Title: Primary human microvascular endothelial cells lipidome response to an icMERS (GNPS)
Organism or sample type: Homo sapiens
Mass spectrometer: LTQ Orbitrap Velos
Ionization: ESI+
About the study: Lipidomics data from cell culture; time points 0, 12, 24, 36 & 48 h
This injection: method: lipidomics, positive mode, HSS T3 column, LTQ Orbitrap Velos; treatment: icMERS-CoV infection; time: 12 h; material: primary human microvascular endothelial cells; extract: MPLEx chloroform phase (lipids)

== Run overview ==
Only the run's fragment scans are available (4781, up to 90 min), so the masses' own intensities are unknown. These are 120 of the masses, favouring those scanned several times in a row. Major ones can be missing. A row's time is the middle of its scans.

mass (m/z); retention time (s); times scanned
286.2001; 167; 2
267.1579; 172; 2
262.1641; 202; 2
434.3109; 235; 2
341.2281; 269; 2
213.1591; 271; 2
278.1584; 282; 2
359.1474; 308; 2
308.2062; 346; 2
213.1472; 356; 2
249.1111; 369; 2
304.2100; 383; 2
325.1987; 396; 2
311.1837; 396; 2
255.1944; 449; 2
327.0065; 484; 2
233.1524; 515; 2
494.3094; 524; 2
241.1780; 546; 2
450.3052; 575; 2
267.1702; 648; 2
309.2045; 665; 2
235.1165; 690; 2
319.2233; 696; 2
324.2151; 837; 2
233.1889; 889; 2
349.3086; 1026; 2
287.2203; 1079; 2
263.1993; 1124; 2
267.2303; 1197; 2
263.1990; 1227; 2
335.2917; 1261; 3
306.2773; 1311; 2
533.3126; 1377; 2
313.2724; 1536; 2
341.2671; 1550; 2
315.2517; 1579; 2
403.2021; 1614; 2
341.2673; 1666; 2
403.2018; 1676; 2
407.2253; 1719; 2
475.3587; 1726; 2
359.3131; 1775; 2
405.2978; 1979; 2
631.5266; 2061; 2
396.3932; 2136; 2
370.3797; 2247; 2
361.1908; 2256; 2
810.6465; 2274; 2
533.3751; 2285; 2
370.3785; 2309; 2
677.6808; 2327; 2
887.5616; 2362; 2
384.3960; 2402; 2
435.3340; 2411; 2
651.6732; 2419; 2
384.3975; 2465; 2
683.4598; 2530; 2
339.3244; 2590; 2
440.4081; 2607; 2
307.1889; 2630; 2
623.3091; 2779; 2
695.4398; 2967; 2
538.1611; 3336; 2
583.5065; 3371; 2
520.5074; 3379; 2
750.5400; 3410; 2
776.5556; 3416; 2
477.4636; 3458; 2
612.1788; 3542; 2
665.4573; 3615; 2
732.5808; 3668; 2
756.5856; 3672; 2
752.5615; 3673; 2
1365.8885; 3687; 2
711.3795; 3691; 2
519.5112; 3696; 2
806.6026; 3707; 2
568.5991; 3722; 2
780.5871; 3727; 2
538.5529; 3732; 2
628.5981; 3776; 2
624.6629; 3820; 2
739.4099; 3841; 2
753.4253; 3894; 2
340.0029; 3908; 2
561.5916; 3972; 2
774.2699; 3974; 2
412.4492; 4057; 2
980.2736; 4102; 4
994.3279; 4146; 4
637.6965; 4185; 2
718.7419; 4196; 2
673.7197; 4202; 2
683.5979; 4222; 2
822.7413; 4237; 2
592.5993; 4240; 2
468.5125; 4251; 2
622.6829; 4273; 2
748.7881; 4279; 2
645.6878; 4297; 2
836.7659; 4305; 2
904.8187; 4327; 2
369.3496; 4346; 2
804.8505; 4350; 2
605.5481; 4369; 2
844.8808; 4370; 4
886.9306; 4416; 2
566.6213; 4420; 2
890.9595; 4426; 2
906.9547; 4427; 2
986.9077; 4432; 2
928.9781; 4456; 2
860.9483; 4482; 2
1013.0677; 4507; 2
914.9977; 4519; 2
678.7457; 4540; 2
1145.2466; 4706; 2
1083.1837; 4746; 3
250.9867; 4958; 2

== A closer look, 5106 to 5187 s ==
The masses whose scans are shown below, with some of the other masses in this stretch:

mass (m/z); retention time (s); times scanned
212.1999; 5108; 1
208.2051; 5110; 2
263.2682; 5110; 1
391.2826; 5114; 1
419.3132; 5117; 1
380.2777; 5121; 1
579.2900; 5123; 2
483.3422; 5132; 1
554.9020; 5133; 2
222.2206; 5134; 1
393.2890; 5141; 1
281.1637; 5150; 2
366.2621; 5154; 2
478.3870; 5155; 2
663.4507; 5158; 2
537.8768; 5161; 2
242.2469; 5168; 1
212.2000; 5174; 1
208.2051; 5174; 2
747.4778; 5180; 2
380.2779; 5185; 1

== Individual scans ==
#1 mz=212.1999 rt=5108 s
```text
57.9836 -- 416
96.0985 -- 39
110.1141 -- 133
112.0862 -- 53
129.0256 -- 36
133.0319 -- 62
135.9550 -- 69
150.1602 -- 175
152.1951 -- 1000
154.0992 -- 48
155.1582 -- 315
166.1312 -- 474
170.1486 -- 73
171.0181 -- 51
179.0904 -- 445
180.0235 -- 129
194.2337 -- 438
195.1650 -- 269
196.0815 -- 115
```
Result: Best ion formula, uncertain: C13H26NO+. Some main peaks are unassigned, so the spectrum may be mixed.

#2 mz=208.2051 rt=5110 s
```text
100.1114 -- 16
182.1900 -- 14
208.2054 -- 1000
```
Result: The ion is C14H26N+.
Peak assignments:
  100.1114 C6H14N+ (C8H12 lost)
  182.1900 C12H24N+ (C2H2 lost)
  208.2054 precursor

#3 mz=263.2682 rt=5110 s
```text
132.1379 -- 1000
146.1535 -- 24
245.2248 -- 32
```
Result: Best ion formula, uncertain: C14H35N2O2+.
Peak assignments:
  132.1379 C7H18NO+ (C7H17NO lost)

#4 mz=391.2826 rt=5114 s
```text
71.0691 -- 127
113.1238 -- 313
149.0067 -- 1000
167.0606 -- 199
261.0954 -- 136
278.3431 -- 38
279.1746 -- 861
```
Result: Best ion formula, uncertain: C24H39O4+. This scan alone may not settle the call. Some main peaks are unassigned, so the spectrum may be mixed.

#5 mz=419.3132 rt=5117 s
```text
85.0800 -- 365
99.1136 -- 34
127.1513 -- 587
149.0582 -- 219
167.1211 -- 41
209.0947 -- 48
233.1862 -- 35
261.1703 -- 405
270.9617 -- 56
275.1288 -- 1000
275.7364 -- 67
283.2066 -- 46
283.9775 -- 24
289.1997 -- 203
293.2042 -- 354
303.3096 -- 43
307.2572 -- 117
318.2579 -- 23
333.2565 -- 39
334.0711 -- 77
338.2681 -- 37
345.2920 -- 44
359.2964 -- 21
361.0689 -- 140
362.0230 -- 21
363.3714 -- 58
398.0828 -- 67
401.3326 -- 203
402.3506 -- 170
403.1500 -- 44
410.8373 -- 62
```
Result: Best ion formula, uncertain: C26H43O4+. This scan alone may not settle the call. Some main peaks are unassigned, so the spectrum may be mixed.

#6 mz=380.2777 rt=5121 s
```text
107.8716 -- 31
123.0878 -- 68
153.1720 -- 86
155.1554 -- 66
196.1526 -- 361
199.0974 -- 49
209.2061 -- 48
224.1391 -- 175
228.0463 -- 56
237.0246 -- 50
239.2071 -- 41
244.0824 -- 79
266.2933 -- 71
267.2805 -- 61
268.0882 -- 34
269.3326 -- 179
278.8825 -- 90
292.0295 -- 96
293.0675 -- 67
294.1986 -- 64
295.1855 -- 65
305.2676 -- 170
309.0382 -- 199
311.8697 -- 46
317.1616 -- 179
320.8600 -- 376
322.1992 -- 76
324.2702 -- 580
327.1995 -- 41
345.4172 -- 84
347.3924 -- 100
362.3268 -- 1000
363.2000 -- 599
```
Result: Best ion formula, uncertain: C22H38NO4+. Some main peaks are unassigned, so the spectrum may be mixed.

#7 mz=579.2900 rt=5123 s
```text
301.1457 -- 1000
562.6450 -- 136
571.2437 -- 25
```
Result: Best ion formula, uncertain: C32H44NaO8+. This scan alone may not settle the call.

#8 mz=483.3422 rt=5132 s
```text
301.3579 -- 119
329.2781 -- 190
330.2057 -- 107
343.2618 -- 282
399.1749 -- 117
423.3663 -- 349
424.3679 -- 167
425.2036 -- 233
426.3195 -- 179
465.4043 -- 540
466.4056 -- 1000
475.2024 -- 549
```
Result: The ion is C29H48NaO4+. This scan alone may not settle the call.

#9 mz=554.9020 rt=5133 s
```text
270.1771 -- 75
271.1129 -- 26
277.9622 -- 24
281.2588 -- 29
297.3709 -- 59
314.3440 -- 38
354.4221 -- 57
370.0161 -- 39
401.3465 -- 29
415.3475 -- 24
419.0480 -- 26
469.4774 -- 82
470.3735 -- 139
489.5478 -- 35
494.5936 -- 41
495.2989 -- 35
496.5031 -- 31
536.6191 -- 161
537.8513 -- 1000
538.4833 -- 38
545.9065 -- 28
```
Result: Likely inorganic or metal-containing ion. This scan alone may not settle the call.

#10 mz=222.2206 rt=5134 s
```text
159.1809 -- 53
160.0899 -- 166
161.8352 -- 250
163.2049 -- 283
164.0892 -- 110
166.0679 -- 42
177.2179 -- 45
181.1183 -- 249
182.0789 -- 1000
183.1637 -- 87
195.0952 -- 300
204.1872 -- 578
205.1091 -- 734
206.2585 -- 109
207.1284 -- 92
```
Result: Best ion formula, uncertain: C15H28N+. Some main peaks are unassigned, so the spectrum may be mixed.

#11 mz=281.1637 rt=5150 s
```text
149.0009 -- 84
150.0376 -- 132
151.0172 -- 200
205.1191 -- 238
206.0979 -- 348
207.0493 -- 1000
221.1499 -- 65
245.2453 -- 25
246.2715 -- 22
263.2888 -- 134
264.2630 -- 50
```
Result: Best ion formula, uncertain: C18H21N2O+. This scan alone may not settle the call. Some main peaks are unassigned, so the spectrum may be mixed.

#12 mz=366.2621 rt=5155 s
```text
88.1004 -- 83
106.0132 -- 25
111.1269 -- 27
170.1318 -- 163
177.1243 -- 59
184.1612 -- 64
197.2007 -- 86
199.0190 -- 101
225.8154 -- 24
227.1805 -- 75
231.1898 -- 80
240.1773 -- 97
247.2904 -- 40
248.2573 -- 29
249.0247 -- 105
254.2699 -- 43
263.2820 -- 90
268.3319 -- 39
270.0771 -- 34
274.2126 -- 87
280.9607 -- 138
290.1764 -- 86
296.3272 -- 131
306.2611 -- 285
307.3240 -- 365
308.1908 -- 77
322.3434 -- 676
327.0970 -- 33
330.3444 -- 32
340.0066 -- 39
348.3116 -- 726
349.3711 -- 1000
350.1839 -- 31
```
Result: Best ion formula, uncertain: C21H36NO4+. This scan alone may not settle the call. Some main peaks are unassigned, so the spectrum may be mixed.

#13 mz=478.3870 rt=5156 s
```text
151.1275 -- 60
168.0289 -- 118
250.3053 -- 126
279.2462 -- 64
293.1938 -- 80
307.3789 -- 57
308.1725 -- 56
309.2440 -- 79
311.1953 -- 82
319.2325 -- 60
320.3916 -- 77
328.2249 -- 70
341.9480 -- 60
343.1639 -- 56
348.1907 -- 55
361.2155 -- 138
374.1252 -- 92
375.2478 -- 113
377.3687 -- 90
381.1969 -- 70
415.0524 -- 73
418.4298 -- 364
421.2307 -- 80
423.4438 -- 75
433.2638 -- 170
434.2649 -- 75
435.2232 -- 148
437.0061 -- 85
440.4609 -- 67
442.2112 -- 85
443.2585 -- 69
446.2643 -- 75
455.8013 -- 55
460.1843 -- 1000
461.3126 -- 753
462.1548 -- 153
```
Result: The ion is C29H52NO4+. This scan alone may not settle the call.

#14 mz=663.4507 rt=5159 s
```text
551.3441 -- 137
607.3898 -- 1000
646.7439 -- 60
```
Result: Likely Tris(2,4-di-tert-butylphenyl)phosphate, CC(C)(C)c1ccc(OP(=O)(Oc2ccc(C(C)(C)C)cc2C(C)(C)C)Oc2ccc(C(C)(C)C)cc2C(C)(C)C)c(C(C)(C)C)c1 (C42H63O4P, [M+H]+). This scan alone may not settle the call.
Structure candidates for C42H63O4P [M+H]+, most likely first:
  Tris(2,4-di-tert-butylphenyl)phosphate, CC(C)(C)c1ccc(OP(=O)(Oc2ccc(C(C)(C)C)cc2C(C)(C)C)Oc2ccc(C(C)(C)C)cc2C(C)(C)C)c(C(C)(C)C)c1, p=0.74
  tris(3,5-ditert-butylphenyl) phosphate, CC(C)(C)c1cc(OP(=O)(Oc2cc(C(C)(C)C)cc(C(C)(C)C)c2)Oc2cc(C(C)(C)C)cc(C(C)(C)C)c2)cc(C(C)(C)C)c1, p=0.04
  other, p=0.22
Peak assignments:
  607.3898 C38H56O4P+ (C4H8 lost)

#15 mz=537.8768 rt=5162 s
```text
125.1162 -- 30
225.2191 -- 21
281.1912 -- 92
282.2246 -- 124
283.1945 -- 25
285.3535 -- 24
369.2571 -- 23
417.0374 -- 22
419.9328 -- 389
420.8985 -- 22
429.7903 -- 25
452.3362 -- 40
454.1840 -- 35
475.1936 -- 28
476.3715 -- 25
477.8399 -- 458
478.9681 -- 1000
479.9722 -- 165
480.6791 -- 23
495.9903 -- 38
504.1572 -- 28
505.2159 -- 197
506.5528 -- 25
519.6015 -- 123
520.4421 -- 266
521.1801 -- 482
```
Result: Likely inorganic or metal-containing ion. This scan alone may not settle the call.

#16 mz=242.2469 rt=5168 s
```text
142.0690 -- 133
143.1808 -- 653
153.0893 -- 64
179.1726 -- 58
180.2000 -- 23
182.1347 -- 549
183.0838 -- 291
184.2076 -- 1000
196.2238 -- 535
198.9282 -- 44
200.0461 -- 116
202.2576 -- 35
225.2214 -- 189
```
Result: Best ion formula, uncertain: C15H32NO+.

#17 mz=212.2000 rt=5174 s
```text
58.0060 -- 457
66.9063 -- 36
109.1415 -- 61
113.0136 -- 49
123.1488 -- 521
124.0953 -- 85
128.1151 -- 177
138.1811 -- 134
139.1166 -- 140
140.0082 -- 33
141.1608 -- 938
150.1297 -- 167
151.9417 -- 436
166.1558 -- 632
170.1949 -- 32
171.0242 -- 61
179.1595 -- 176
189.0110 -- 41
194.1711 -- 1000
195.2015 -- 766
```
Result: Best ion formula, uncertain: C13H26NO+. This scan alone may not settle the call. Some main peaks are unassigned, so the spectrum may be mixed.

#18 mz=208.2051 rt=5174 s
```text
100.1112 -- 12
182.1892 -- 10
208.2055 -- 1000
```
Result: The ion is C14H26N+.
Peak assignments:
  100.1112 C6H14N+ (C8H12 lost)
  182.1892 C12H24N+ (C2H2 lost)
  208.2055 precursor

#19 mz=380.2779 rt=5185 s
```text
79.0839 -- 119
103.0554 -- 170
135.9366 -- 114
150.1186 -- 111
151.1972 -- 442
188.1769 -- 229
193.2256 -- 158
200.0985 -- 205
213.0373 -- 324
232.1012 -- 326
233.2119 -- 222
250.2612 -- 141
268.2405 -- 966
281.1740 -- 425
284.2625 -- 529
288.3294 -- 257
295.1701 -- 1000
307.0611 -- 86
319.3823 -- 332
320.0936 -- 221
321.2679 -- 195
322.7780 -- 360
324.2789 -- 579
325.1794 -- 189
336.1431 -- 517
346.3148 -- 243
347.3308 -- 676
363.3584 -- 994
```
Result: Best ion formula, uncertain: C22H38NO4+. This scan alone may not settle the call.

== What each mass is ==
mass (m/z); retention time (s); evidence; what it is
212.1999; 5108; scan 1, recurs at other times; tentatively C13H26NO+ (the spectrum may be mixed) (perhaps background, or a peak's tail)
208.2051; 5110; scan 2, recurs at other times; C14H26N+ (perhaps background, or a peak's tail)
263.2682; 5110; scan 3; tentatively C14H35N2O2+
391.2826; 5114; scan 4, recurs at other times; tentatively C24H39O4+ (the spectrum may be mixed) (perhaps background, or a peak's tail)
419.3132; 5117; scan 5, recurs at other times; tentatively C26H43O4+ (the spectrum may be mixed) (perhaps background, or a peak's tail)
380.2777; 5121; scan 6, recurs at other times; tentatively C22H38NO4+ (the spectrum may be mixed) (perhaps background, or a peak's tail)
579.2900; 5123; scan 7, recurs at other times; tentatively C32H44NaO8+ (perhaps background, or a peak's tail)
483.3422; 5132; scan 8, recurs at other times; probably C29H48NaO4+ (perhaps background, or a peak's tail)
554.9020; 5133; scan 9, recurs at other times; probably an inorganic or metal-containing ion (perhaps background, or a peak's tail)
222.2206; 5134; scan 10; tentatively C15H28N+ (the spectrum may be mixed)
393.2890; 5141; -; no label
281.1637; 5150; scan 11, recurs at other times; tentatively C18H21N2O+ (the spectrum may be mixed) (perhaps background, or a peak's tail)
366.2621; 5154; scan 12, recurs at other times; tentatively C21H36NO4+ (the spectrum may be mixed) (perhaps background, or a peak's tail)
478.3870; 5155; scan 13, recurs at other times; probably C29H52NO4+ (perhaps background, or a peak's tail)
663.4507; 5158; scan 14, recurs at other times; likely Tris(2,4-di-tert-butylphenyl)phosphate, C42H63O4P [M+H]+, usually a lab contaminant (perhaps background, or a peak's tail)
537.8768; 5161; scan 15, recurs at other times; probably an inorganic or metal-containing ion (perhaps background, or a peak's tail)
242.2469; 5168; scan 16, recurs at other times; tentatively C15H32NO+ (perhaps background, or a peak's tail)
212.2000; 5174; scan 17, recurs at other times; tentatively C13H26NO+ (the spectrum may be mixed) (perhaps background, or a peak's tail)
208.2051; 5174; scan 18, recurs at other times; C14H26N+ (perhaps background, or a peak's tail)
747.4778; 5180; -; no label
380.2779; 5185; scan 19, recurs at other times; tentatively C22H38NO4+ (perhaps background, or a peak's tail)